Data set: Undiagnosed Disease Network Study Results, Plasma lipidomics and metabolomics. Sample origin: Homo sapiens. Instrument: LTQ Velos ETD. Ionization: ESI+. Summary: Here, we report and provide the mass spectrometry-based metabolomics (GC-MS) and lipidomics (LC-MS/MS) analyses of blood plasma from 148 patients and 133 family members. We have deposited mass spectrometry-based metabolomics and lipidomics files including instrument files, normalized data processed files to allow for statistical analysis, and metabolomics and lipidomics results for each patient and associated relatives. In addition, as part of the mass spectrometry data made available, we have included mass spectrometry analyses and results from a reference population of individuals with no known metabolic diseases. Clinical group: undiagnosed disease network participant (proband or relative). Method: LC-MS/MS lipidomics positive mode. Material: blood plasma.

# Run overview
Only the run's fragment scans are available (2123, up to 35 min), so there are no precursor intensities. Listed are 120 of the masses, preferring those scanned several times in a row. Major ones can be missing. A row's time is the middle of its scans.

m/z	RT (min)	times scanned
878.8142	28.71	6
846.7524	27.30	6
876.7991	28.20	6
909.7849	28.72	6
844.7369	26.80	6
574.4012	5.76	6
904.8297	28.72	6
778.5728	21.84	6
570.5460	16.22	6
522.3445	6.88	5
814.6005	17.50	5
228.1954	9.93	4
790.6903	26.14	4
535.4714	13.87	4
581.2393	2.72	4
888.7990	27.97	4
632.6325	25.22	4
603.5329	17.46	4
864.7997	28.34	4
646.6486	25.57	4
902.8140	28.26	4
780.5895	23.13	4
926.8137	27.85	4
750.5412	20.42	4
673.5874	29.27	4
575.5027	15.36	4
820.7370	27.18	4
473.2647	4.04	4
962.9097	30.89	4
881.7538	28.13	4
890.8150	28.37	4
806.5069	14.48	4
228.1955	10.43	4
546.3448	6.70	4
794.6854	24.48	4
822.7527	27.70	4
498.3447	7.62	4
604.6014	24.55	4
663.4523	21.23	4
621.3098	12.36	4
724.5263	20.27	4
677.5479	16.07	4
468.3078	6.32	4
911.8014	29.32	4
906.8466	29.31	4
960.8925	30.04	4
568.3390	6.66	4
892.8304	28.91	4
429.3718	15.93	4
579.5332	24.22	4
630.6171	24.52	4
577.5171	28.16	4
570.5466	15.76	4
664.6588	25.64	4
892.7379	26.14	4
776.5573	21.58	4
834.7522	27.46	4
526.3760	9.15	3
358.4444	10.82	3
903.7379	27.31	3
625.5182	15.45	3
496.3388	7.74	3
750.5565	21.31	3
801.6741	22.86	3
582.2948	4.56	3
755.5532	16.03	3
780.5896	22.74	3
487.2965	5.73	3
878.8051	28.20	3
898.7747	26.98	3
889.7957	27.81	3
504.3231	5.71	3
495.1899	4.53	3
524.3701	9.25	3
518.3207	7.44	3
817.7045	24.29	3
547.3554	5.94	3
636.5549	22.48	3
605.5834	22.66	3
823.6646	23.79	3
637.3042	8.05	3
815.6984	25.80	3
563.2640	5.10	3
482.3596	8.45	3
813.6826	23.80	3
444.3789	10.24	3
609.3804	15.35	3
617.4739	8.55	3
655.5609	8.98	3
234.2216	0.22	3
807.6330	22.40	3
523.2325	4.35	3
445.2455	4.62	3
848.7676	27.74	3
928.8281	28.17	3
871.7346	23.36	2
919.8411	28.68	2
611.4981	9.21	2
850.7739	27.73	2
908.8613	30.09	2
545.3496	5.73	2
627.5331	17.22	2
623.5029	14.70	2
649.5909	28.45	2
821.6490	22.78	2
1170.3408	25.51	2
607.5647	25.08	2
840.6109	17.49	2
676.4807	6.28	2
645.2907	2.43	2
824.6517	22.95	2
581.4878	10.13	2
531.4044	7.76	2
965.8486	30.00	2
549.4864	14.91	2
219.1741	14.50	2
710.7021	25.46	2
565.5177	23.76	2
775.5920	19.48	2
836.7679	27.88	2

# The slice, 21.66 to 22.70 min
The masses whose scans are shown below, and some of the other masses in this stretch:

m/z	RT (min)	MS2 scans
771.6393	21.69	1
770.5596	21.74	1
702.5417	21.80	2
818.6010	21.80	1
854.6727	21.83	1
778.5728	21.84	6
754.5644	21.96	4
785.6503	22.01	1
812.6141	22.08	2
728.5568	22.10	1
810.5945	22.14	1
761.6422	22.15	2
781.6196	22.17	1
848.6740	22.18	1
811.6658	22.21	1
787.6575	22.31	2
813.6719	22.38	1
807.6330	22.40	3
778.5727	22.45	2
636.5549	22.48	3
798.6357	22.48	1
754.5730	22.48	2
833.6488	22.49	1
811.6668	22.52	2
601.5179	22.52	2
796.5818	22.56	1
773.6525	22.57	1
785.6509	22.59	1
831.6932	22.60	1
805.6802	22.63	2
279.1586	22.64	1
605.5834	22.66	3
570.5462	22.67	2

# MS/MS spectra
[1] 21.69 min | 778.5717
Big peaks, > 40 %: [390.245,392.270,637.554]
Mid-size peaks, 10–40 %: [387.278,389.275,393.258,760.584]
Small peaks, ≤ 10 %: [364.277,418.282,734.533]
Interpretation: Tentatively the lipid PE O-40:6 (C45H80NO7P, [M+H]+).
Peak formulas, by exact mass: m/z 393.258 C30H33+; m/z 637.554 C43H73O3+

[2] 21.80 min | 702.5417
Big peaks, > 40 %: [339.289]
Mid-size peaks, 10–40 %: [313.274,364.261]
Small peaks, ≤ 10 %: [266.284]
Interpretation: Likely formula C39H76NO7P ([M+H]+, ion C39H77NO7P+). Class: Glycerophospholipids.
Peak formulas, by exact mass: m/z 266.284 C18H36N+; m/z 313.274 C19H37O3+; m/z 339.289 C21H39O3+; m/z 364.261 C18H39NO4P+

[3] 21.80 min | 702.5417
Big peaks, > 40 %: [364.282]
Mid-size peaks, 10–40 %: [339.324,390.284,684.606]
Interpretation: Ion formula probably C39H77NO7P+. This scan alone may not settle the call.

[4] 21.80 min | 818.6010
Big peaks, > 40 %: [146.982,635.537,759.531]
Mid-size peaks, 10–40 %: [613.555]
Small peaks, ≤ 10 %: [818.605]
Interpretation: Likely formula C46H86NO7P ([M+Na]+, ion C46H86NNaO7P+). Class: Glycerophospholipids.
Peak formulas, by exact mass: m/z 146.982 C2H5NaO4P+; m/z 613.555 C41H73O3+; m/z 759.531 C43H77NaO7P+; m/z 818.605 C46H86NNaO7P+ precursor

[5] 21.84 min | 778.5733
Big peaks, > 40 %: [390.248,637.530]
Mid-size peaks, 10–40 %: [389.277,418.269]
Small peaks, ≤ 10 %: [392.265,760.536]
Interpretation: Ion formula probably C45H81NO7P+.
Peak formulas, by exact mass: m/z 637.530 C39H74O4P+

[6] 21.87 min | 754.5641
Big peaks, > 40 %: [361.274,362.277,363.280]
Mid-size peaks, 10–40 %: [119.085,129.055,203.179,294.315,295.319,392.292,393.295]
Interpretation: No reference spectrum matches. No formula scored well. By mass alone: 129.055 C6H9O3+, 119.085 C9H11+.

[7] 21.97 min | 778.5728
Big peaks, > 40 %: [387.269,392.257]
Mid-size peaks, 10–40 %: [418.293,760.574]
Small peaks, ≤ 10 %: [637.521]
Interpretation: Ion formula probably C45H81NO7P+. Class: Glycerophospholipids. This scan alone may not settle the call.
Peak formulas, by exact mass: m/z 387.269 C28H35O+; m/z 392.257 C19H39NO5P+; m/z 418.293 C25H40NO4+

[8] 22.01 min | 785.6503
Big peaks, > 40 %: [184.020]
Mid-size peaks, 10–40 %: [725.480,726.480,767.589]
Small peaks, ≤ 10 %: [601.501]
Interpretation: Ion formula probably C45H90N2O6P+.

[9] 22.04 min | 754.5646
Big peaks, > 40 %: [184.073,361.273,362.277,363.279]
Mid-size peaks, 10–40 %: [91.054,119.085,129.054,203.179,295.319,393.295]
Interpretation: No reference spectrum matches. No formula scored well. By mass alone: 129.054 C6H9O3+, 119.085 C9H11+, 91.054 C7H7+.

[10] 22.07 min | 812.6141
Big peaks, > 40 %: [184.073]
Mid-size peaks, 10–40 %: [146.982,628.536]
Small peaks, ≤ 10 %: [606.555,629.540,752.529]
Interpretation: Likely formula C46H86NO8P ([M+H]+, ion C46H87NO8P+). Class: Glycerophospholipids.
Peak formulas, by exact mass: m/z 184.073 C5H15NO4P+

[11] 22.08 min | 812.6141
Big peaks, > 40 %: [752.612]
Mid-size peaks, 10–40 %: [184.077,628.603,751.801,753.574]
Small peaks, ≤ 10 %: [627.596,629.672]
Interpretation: Ion formula C46H87NO8P+; adduct and structure open.

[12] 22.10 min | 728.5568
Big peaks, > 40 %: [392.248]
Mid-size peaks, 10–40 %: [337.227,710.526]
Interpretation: Tentatively the lipid PE 36:1 (C41H80NO8P, [M+H-H2O]+).
Peak formulas, by exact mass: m/z 392.248 C23H37O3P+•; m/z 710.526 C41H75O7P+•

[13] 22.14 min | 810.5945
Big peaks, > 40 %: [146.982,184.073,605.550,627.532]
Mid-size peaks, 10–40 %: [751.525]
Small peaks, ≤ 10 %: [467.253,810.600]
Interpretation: Ion formula probably C44H86NNaO8P+. This scan alone may not settle the call.
Peak formulas, by exact mass: m/z 146.982 C2H5NaO4P+; m/z 467.253 C23H41NaO6P+; m/z 605.550 C39H73O4+; m/z 751.525 C41H77NaO8P+; m/z 810.600 C44H86NNaO8P+ precursor

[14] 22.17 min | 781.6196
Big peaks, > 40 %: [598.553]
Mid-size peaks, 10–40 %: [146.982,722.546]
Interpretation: Likely formula C43H87N2O6P ([M+Na]+, ion C43H87N2NaO6P+). Class: Sphingolipids.
Peak formulas, by exact mass: m/z 146.982 C2H5NaO4P+; m/z 722.546 C40H78NNaO6P+

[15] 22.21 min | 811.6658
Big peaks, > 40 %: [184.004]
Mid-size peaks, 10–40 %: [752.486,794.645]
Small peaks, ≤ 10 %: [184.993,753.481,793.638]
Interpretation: Probably SM 42:3;O2, C47H91N2O6P, as [M+H]+. This scan alone may not settle the call.
Peak formulas, by exact mass: m/z 184.004 C6H5N2O3P+•

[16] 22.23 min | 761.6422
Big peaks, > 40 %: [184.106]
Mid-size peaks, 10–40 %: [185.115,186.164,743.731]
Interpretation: Ion formula probably C43H88N2O6P+. What was isolated is the M+2 isotope of that ion.

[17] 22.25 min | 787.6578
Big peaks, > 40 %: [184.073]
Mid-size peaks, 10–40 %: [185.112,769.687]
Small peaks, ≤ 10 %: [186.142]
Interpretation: Ion formula probably C45H90N2O6P+. What was isolated is the M+2 isotope of that ion.

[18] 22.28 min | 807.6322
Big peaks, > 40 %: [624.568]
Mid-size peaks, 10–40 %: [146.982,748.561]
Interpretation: Tentatively the lipid SM 40:2;O2 (C45H89N2O6P, [M+Na]+).
Peak formulas, by exact mass: m/z 146.982 C2H5NaO4P+; m/z 748.561 C42H80NNaO6P+

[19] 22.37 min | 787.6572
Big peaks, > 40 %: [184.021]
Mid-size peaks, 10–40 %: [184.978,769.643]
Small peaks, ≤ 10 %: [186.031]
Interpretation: Ion formula probably C45H90N2O6P+. What was isolated is the M+2 isotope of that ion.

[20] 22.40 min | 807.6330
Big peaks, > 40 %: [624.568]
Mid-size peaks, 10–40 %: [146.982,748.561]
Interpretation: Tentatively the lipid SM 40:2;O2 (C45H89N2O6P, [M+Na]+).
Peak formulas, by exact mass: m/z 146.982 C2H5NaO4P+; m/z 624.568 C40H75NNaO2+; m/z 748.561 C42H80NNaO6P+

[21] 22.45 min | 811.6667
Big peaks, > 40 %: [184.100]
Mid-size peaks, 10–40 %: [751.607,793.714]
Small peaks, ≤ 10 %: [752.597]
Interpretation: Probably SM 42:3;O2, C47H91N2O6P, as [M+H]+. This scan alone may not settle the call.
Peak formulas, by exact mass: m/z 184.100 C12H12N2+•; m/z 752.597 C44H83NO6P+

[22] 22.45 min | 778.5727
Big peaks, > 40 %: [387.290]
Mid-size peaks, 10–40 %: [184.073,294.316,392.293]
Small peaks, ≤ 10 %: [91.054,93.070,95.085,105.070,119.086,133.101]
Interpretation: Ion formula C45H81NO7P+; adduct and structure open. Class: Glycerophospholipids.
Peak formulas, by exact mass: m/z 91.054 C7H7+; m/z 93.070 C7H9+; m/z 95.085 C7H11+; m/z 105.070 C8H9+; m/z 119.086 C9H11+; m/z 133.101 C10H13+; m/z 184.073 C5H15NO4P+; m/z 294.316 C20H40N+; m/z 387.290 C25H39O3+; m/z 392.293 C20H43NO4P+

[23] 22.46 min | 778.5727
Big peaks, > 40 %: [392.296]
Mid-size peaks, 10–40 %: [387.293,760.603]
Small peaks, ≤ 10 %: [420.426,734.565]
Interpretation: Ion formula C45H81NO7P+; adduct and structure open.

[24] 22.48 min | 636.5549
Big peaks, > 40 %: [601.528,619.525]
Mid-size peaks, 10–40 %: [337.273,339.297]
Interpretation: Ion formula probably C39H74NO5+. Some main peaks are unassigned, so the spectrum may be mixed.

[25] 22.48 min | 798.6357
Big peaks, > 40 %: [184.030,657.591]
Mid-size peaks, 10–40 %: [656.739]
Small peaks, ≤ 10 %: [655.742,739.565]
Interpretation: Probably PC O-38:3, C46H88NO7P, as [M+H]+. This scan alone may not settle the call.
Peak formulas, by exact mass: m/z 739.565 C43H80O7P+

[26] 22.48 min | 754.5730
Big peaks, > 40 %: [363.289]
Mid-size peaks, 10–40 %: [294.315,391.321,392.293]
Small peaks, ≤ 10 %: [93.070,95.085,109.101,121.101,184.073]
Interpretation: Ion formula C43H81NO7P+; adduct and structure open. Class: Glycerophospholipids.
Peak formulas, by exact mass: m/z 93.070 C7H9+; m/z 95.085 C7H11+; m/z 109.101 C8H13+; m/z 121.101 C9H13+; m/z 184.073 C5H15NO4P+; m/z 294.315 C20H40N+; m/z 363.289 C23H39O3+; m/z 391.321 C25H43O3+; m/z 392.293 C20H43NO4P+

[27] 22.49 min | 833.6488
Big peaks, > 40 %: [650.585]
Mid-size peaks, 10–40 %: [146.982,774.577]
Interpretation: Elutes with scan 21, and the two masses fit one molecule, C47H91N2O6P, as [M+H]+ there and [M+Na]+ here. Probably SM 42:3;O2, C47H91N2O6P, as [M+Na]+.
Peak formulas, by exact mass: m/z 146.982 C2H5NaO4P+; m/z 774.577 C44H82NNaO6P+

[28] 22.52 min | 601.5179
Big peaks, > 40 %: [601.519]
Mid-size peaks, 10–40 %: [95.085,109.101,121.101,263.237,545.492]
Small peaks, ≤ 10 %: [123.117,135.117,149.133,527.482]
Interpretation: Ion formula probably C39H69O4+.
Peak formulas, by exact mass: m/z 95.085 C7H11+; m/z 109.101 C8H13+; m/z 121.101 C9H13+; m/z 123.117 C9H15+; m/z 135.117 C10H15+; m/z 149.133 C11H17+; m/z 263.237 C18H31O+; m/z 527.482 C36H63O2+; m/z 545.492 C36H65O3+; m/z 601.519 C39H69O4+ precursor

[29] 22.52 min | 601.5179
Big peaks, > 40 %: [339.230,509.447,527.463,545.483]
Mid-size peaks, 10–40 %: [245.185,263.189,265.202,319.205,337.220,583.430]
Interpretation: Ion formula probably C39H69O4+. This scan alone may not settle the call. Some main peaks are unassigned, so the spectrum may be mixed.

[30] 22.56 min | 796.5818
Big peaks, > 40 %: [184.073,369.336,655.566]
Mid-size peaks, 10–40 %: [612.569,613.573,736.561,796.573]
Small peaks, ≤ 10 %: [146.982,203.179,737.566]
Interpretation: Ion formula C45H83NO8P+; adduct and structure open. Class: Glycerophospholipids.
Peak formulas, by exact mass: m/z 184.073 C5H15NO4P+; m/z 203.179 C15H23+; m/z 369.336 C23H45O3+; m/z 655.566 C43H75O4+; m/z 736.561 C43H79NO6P+

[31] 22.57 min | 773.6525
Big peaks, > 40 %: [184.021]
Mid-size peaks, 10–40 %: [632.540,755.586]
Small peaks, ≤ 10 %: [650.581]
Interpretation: Ion formula probably C44H90N2O6P+. This scan alone may not settle the call. Some main peaks are unassigned, so the spectrum may be mixed.

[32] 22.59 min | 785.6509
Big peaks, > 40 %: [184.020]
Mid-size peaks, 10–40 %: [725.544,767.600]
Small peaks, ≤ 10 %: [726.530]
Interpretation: Ion formula probably C45H90N2O6P+.

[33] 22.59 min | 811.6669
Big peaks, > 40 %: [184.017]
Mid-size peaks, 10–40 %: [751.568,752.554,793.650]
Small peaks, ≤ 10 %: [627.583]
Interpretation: Ion formula probably C47H92N2O6P+. This scan alone may not settle the call.
Peak formulas, by exact mass: m/z 184.017 C7H7NO3P+

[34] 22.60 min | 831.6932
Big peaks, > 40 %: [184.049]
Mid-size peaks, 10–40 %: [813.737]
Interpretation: Likely formula C47H95N2O7P ([M+H]+, ion C47H96N2O7P+). This scan alone may not settle the call.

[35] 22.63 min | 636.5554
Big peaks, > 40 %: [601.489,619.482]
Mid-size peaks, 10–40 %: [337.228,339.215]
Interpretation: Ion formula C39H74NO5+; adduct and structure open. This scan alone may not settle the call. Some main peaks are unassigned, so the spectrum may be mixed.

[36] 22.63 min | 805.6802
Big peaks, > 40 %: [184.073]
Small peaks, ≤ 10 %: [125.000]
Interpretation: Ion formula probably C45H94N2O7P+.
Peak formulas, by exact mass: m/z 125.000 C2H6O4P+; m/z 184.073 C5H15NO4P+

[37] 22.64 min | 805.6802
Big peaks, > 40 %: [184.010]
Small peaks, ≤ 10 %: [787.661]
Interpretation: Ion formula probably C45H94N2O7P+. This scan alone may not settle the call.

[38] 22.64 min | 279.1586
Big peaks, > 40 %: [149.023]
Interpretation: Likely formula C16H22O4 ([M+H]+, ion C16H23O4+). Class: Benzene and substituted derivatives. This scan alone may not settle the call.
Candidates for C16H22O4 [M+H]+, with the chance of each: Dibutyl phthalate, CCCCOC(=O)c1ccccc1C(=O)OCCCC 0.25; Diisobutyl phthalate, CC(C)COC(=O)c1ccccc1C(=O)OCC(C)C 0.07; Octyl hydrogen phthalate, CCCCCCCCOC(=O)c1ccccc1C(=O)O 0.06; other 0.62
Peak formulas, by exact mass: m/z 149.023 C8H5O3+

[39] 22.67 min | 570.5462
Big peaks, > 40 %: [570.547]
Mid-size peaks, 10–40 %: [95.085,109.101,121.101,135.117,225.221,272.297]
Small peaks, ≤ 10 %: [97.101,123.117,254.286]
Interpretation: Ion formula probably C35H72NO4+. This scan alone may not settle the call.
Peak formulas, by exact mass: m/z 95.085 C7H11+; m/z 97.101 C7H13+; m/z 109.101 C8H13+; m/z 121.101 C9H13+; m/z 123.117 C9H15+; m/z 135.117 C10H15+; m/z 225.221 C15H29O+; m/z 570.547 C35H72NO4+ precursor

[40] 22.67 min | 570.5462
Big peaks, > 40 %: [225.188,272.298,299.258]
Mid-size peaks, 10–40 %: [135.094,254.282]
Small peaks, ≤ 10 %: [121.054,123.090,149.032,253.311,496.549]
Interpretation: Ion formula probably C35H72NO4+. This scan alone may not settle the call.

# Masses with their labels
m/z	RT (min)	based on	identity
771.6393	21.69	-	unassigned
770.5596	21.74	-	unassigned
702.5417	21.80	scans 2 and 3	probably C39H76NO7P [M+H]+
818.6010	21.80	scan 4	probably C46H86NO7P [M+Na]+
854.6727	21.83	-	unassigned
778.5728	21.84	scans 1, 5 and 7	tentatively PE O-40:6, C45H80NO7P [M+H]+
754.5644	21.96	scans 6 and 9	unassigned
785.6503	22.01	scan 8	tentatively C45H90N2O6P+
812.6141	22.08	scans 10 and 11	probably C46H86NO8P [M+H]+
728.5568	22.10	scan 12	tentatively PE 36:1, C41H80NO8P [M+H-H2O]+
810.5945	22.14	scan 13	tentatively C44H86NNaO8P+
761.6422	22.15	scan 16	perhaps an isotope peak of C43H88N2O6P+
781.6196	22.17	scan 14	probably C43H87N2O6P [M+Na]+
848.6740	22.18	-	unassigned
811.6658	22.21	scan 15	likely SM 42:3;O2, C47H91N2O6P [M+H]+
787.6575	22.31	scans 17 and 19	perhaps an isotope peak of C45H90N2O6P+
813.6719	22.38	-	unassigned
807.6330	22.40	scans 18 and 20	tentatively SM 40:2;O2, C45H89N2O6P [M+Na]+
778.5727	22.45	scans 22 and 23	C45H81NO7P+
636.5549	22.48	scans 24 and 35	tentatively C39H74NO5+ (the spectrum may be mixed)
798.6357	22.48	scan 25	likely PC O-38:3, C46H88NO7P [M+H]+
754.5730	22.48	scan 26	C43H81NO7P+
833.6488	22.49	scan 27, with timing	probably [M+Na]+ of the molecule that gives 811.6668 (likely SM 42:3;O2)
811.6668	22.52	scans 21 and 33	likely SM 42:3;O2, C47H91N2O6P [M+H]+
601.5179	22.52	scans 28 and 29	tentatively C39H69O4+
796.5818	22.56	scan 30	C45H83NO8P+
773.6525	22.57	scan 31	tentatively C44H90N2O6P+ (the spectrum may be mixed)
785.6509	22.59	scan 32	tentatively C45H90N2O6P+
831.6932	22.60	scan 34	probably C47H95N2O7P [M+H]+
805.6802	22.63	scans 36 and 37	tentatively C45H94N2O7P+
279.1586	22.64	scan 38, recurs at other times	probably C16H22O4 [M+H]+ (perhaps background, or a peak's tail)
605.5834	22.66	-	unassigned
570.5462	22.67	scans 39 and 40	tentatively C35H72NO4+

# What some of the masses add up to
- At 22.52 min, 2 masses probably come from one molecule, likely SM 42:3;O2 (C47H91N2O6P): 811.6668 [M+H]+ and 833.6488 [M+Na]+.